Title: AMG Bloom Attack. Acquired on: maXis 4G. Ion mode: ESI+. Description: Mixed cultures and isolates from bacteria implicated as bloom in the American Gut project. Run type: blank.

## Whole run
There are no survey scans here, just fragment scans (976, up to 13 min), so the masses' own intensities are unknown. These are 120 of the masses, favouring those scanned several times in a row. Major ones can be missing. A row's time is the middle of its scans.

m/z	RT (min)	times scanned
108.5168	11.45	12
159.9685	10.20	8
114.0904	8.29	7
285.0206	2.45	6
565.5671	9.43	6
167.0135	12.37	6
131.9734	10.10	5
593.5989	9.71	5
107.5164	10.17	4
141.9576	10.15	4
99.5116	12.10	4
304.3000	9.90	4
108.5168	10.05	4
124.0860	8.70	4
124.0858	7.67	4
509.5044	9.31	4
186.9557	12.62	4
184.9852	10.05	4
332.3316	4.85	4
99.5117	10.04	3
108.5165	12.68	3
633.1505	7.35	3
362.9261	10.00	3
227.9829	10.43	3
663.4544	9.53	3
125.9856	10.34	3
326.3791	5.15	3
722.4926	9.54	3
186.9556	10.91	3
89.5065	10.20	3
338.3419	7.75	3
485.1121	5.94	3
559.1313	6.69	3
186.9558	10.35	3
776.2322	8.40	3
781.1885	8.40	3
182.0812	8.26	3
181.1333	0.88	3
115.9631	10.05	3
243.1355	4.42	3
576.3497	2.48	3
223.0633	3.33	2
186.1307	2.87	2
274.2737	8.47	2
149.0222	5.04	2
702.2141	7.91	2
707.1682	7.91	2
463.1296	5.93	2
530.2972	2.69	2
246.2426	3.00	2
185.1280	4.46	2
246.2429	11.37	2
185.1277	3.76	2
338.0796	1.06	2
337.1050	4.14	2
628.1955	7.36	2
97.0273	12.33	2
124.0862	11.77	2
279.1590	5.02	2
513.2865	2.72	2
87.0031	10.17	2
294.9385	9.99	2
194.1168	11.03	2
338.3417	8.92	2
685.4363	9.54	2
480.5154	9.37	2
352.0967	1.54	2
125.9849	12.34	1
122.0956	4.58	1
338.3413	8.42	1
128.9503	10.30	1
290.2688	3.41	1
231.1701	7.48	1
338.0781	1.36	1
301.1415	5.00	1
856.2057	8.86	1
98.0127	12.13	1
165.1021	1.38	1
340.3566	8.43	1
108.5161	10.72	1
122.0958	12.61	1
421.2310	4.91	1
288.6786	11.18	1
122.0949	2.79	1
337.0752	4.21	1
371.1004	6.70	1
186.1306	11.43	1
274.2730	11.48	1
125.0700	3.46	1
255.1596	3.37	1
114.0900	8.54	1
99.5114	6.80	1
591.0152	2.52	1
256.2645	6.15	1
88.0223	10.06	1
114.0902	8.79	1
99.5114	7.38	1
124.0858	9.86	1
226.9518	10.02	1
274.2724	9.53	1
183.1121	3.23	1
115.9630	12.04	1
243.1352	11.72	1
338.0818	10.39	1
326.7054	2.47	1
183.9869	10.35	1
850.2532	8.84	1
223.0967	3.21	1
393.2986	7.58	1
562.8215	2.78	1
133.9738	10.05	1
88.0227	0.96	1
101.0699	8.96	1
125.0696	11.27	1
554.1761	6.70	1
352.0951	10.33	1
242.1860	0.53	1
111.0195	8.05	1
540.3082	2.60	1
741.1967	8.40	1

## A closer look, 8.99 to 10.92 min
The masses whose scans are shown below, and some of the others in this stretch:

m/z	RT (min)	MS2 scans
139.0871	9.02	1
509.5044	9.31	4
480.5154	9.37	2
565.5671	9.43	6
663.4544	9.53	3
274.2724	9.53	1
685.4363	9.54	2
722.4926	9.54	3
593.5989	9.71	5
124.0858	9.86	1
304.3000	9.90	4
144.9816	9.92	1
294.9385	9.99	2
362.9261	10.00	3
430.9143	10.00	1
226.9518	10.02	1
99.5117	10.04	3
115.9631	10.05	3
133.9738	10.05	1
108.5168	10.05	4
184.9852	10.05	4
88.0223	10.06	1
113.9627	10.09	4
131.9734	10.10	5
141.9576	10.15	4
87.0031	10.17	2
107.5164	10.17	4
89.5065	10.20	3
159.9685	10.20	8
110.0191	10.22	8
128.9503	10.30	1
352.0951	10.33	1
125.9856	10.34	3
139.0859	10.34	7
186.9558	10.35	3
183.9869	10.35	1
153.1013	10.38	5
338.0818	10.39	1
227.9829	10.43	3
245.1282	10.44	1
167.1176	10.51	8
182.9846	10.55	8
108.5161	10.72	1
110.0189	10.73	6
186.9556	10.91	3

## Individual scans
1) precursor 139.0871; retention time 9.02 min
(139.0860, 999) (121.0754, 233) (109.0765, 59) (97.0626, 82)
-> The ion is C7H11N2O+.
Assigned peaks:
109.0765 = C6H9N2+ (loss of CH2O)
121.0754 = C7H9N2+ (loss of H2O)
139.0860 = C7H11N2O+ precursor

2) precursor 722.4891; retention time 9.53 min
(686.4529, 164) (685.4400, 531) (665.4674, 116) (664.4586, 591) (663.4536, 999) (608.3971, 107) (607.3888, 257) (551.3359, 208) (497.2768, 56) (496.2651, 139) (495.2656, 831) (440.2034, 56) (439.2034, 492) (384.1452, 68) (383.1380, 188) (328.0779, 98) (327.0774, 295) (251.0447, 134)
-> Tentative composition C44H69NO5P+.
Assigned peaks:
251.0447 = C12H12O4P+
383.1380 = C22H24O4P+
439.2034 = C26H32O4P+
495.2656 = C30H40O4P+
496.2651 = C29H39NO4P+
497.2768 = C30H42O4P+
607.3888 = C38H56O4P+
663.4536 = C42H64O4P+ (loss of C2H5NO)
665.4674 = C42H66O4P+ (loss of C2H3NO)

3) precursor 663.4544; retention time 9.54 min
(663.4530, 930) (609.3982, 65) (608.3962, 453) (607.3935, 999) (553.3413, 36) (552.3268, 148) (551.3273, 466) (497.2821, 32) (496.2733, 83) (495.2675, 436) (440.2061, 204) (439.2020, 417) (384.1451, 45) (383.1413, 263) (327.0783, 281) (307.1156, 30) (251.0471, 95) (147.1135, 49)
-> [M+H]+, C42H63O4P, c1(C(C)(C)C)ccc(OP(=O)(Oc2ccc(C(C)(C)C)cc2C(C)(C)C)Oc2ccc(C(C)(C)C)cc2C(C)(C)C)c(C(C)(C)C)c1, Tris(2,4-di-tert-butylphenyl)phosphate [level 2].
Assigned peaks:
383.1413 = C22H24O4P+
439.2020 = C26H32O4P+
495.2675 = C30H40O4P+
551.3273 = C34H48O4P+
607.3935 = C38H56O4P+ (loss of C4H8)
663.4530 = C42H64O4P+ precursor

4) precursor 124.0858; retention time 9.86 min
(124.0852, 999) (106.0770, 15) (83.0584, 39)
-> The ion is C6H10N3+. A better scan would help confirm this.

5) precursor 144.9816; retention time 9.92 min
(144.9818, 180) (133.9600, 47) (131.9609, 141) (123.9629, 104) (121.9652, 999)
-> Reads as inorganic or metal-containing ion.

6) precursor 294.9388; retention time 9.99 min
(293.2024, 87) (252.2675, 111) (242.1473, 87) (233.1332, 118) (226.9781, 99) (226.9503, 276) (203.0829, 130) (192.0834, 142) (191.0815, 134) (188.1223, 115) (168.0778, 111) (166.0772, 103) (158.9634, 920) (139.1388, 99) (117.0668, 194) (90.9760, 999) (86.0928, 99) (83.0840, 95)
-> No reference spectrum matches. No confident formula. By mass alone: 83.0840 C6H11+.

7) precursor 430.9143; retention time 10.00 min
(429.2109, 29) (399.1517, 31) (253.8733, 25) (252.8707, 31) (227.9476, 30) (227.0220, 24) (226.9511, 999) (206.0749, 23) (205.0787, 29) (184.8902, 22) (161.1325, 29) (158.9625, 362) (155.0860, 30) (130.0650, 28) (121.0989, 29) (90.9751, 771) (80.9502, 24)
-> Reads as salt cluster ion.

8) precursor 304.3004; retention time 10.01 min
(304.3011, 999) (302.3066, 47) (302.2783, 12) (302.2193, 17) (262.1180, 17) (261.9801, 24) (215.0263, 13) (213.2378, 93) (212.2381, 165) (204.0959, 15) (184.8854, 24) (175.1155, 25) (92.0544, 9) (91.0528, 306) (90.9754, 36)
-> The ion is C21H38N+. Class: Benzene and substituted derivatives. A better scan would help confirm this.
Assigned peaks:
91.0528 = C7H7+
212.2381 = C14H30N+ (loss of C7H8)
304.3011 = C21H38N+ precursor

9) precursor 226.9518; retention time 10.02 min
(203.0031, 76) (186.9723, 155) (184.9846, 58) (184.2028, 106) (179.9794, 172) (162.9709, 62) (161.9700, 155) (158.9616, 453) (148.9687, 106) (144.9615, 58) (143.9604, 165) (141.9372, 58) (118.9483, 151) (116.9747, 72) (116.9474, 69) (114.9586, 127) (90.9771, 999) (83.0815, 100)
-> Reads as salt cluster ion. A better scan would help confirm this.

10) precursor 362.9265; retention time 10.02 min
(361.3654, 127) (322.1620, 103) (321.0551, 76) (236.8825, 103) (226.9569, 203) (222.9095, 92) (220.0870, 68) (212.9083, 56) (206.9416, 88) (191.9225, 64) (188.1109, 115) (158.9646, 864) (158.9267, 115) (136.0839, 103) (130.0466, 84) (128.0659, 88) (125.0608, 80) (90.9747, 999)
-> Reads as salt cluster ion.

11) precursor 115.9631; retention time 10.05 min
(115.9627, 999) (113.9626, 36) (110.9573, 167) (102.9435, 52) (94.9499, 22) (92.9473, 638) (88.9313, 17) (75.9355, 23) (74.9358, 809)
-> Reads as inorganic or metal-containing ion.

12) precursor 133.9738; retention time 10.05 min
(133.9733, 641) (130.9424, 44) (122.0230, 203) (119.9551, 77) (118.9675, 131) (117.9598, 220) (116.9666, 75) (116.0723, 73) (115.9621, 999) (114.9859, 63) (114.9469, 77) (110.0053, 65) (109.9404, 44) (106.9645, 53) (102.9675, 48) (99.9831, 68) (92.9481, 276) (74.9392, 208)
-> Reads as inorganic or metal-containing ion.

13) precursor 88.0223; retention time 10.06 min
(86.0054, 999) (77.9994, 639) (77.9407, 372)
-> Tentative composition C3H6NS+. A better scan would help confirm this.

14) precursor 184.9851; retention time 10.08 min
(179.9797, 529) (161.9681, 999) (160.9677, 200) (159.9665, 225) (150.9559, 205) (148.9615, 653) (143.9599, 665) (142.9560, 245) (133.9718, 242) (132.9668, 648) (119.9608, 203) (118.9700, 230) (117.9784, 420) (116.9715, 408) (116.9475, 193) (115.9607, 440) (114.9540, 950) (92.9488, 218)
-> Reads as inorganic or metal-containing ion.

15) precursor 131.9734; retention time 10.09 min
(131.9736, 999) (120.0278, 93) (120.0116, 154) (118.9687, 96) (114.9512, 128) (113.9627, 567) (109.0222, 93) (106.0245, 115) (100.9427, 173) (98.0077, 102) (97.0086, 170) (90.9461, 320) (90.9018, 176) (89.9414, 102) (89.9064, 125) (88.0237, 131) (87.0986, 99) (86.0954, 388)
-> Reads as inorganic or metal-containing ion. A better scan would help confirm this.

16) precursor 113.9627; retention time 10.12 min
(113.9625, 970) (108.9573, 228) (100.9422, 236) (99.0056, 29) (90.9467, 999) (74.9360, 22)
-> Reads as inorganic or metal-containing ion. A better scan would help confirm this.

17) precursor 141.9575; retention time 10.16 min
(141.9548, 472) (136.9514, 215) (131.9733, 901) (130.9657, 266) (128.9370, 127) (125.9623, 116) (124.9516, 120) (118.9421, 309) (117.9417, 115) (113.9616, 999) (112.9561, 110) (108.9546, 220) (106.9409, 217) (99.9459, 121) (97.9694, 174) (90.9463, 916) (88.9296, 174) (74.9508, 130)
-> Reads as inorganic or metal-containing ion.

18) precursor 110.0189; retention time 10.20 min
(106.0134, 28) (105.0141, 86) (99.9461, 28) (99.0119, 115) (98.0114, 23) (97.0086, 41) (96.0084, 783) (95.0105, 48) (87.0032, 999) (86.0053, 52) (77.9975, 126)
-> Reads as inorganic or metal-containing ion.

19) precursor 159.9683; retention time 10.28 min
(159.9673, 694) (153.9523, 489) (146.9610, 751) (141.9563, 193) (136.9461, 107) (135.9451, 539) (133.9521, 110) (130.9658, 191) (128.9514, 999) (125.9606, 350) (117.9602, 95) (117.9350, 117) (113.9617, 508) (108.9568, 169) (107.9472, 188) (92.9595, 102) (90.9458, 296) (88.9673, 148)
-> Reads as inorganic or metal-containing ion. A better scan would help confirm this.

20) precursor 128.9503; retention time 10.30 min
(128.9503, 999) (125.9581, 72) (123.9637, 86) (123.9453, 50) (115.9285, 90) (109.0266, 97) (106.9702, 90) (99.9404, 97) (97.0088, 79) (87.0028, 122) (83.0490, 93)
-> Tentative composition C2H3Cl2O2+. A better scan would help confirm this.

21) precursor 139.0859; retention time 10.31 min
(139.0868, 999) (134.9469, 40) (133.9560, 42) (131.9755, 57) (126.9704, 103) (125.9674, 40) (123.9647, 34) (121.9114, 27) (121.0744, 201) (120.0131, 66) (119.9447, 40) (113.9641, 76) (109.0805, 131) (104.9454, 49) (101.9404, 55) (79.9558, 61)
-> Tentative composition C7H11N2O+. A better scan would help confirm this.

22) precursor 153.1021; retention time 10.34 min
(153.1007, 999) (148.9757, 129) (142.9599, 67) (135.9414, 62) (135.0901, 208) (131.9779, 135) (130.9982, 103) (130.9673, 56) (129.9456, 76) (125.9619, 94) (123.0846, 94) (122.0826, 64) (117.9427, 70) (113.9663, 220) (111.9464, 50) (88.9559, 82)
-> Tentative composition C8H13N2O+. A better scan would help confirm this.

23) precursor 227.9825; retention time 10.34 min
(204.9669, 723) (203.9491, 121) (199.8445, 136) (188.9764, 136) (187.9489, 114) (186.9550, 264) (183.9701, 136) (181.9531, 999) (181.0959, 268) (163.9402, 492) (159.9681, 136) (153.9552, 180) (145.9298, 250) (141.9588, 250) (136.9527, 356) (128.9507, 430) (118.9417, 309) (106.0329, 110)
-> Reads as inorganic or metal-containing ion. A better scan would help confirm this.

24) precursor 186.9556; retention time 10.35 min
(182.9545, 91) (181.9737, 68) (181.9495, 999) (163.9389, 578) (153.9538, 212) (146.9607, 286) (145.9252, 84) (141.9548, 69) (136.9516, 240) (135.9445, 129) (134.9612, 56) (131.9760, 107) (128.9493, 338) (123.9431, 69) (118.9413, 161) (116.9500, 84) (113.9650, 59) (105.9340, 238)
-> Reads as inorganic or metal-containing ion.

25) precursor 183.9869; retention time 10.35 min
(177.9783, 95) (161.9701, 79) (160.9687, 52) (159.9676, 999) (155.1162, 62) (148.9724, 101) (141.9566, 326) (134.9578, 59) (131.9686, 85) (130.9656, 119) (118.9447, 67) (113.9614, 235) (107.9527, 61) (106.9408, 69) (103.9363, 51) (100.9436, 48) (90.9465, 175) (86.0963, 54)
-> Reads as inorganic or metal-containing ion.

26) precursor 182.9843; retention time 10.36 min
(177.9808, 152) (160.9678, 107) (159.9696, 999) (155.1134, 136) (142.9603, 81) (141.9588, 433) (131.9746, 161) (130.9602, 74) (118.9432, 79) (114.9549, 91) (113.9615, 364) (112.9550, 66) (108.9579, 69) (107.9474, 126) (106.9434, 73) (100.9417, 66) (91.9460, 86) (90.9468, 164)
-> Reads as inorganic or metal-containing ion.

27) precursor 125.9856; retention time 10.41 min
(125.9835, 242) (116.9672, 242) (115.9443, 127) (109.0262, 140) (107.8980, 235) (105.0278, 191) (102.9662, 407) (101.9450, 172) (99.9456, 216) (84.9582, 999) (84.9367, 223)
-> Reads as inorganic or metal-containing ion. A better scan would help confirm this.

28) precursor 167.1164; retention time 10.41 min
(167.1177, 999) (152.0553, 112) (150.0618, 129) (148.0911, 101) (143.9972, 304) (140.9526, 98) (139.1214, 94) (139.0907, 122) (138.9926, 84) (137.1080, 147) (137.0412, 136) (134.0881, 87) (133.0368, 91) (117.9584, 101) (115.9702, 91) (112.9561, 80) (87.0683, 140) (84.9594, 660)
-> Tentative composition C9H15N2O+. A better scan would help confirm this. Much of the strong signal is not assigned to this ion.

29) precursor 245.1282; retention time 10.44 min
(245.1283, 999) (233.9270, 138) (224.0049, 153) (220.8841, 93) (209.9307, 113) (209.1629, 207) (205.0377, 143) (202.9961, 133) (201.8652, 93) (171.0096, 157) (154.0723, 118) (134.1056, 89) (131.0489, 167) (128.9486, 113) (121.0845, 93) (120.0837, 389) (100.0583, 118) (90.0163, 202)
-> Tentative composition C14H17N2O2+. Much of the strong signal is not assigned to this ion.

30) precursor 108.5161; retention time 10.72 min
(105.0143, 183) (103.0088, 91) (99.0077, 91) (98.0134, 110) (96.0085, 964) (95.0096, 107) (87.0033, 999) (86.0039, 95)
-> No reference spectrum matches. No confident formula.

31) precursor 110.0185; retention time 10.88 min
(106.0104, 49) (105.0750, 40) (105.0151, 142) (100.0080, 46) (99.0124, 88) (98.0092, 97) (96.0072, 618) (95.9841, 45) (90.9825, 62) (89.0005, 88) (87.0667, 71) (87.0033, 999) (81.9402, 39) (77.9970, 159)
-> Reads as inorganic or metal-containing ion.

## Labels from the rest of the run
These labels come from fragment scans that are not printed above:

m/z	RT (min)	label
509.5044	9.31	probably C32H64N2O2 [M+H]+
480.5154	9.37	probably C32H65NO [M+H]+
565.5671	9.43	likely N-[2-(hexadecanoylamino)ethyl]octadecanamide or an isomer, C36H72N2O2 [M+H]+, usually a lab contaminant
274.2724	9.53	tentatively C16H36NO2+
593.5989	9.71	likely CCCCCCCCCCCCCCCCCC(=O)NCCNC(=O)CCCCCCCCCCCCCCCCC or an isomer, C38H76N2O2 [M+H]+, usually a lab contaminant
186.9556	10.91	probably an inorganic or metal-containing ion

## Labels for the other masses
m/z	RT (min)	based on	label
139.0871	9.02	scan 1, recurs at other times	C7H11N2O+ (perhaps background, or a peak's tail)
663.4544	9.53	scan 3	putatively Tris(2,4-di-tert-butylphenyl)phosphate, C42H63O4P [M+H]+, usually a lab contaminant
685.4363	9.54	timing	probably [M+Na]+ of the molecule that gives 663.4544 (putatively Tris(2,4-di-tert-butylphenyl)phosphate), usually a lab contaminant
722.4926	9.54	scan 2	tentatively C44H69NO5P+
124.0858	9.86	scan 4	probably C6H10N3+
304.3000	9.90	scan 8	probably C21H38N+
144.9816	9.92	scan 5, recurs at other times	probably an inorganic or metal-containing ion (perhaps background, or a peak's tail)
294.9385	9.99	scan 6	unlabelled
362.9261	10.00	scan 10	probably a salt cluster ion
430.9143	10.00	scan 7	probably a salt cluster ion
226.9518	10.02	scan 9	probably a salt cluster ion
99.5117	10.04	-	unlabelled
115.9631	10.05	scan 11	probably an inorganic or metal-containing ion
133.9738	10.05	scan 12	probably an inorganic or metal-containing ion
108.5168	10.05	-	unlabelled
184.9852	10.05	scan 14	probably an inorganic or metal-containing ion
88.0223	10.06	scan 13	tentatively C3H6NS+
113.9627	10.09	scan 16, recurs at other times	probably an inorganic or metal-containing ion (perhaps background, or a peak's tail)
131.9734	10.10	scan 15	probably an inorganic or metal-containing ion
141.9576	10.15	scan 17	probably an inorganic or metal-containing ion
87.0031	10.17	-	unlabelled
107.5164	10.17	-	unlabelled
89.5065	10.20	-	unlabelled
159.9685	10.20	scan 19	probably an inorganic or metal-containing ion
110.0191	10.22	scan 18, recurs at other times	probably an inorganic or metal-containing ion (perhaps background, or a peak's tail)
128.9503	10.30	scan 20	tentatively C2H3Cl2O2+
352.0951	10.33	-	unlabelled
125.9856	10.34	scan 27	probably an inorganic or metal-containing ion
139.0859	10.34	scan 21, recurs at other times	tentatively C7H11N2O+ (perhaps background, or a peak's tail)
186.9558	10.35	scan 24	probably an inorganic or metal-containing ion
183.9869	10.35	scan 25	probably an inorganic or metal-containing ion
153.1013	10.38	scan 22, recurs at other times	tentatively C8H13N2O+ (perhaps background, or a peak's tail)
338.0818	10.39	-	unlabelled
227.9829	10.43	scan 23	probably an inorganic or metal-containing ion
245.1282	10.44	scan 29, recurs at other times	tentatively C14H17N2O2+ (the spectrum may be mixed) (perhaps background, or a peak's tail)
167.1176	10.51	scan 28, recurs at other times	tentatively C9H15N2O+ (the spectrum may be mixed) (perhaps background, or a peak's tail)
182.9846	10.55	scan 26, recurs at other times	probably an inorganic or metal-containing ion (perhaps background, or a peak's tail)
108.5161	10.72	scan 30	unlabelled
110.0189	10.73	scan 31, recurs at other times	probably an inorganic or metal-containing ion (perhaps background, or a peak's tail)

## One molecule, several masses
- At 9.53 min, 2 masses probably come from one molecule, putatively Tris(2,4-di-tert-butylphenyl)phosphate (C42H63O4P), usually a lab contaminant: 663.4544 [M+H]+ and 685.4363 [M+Na]+.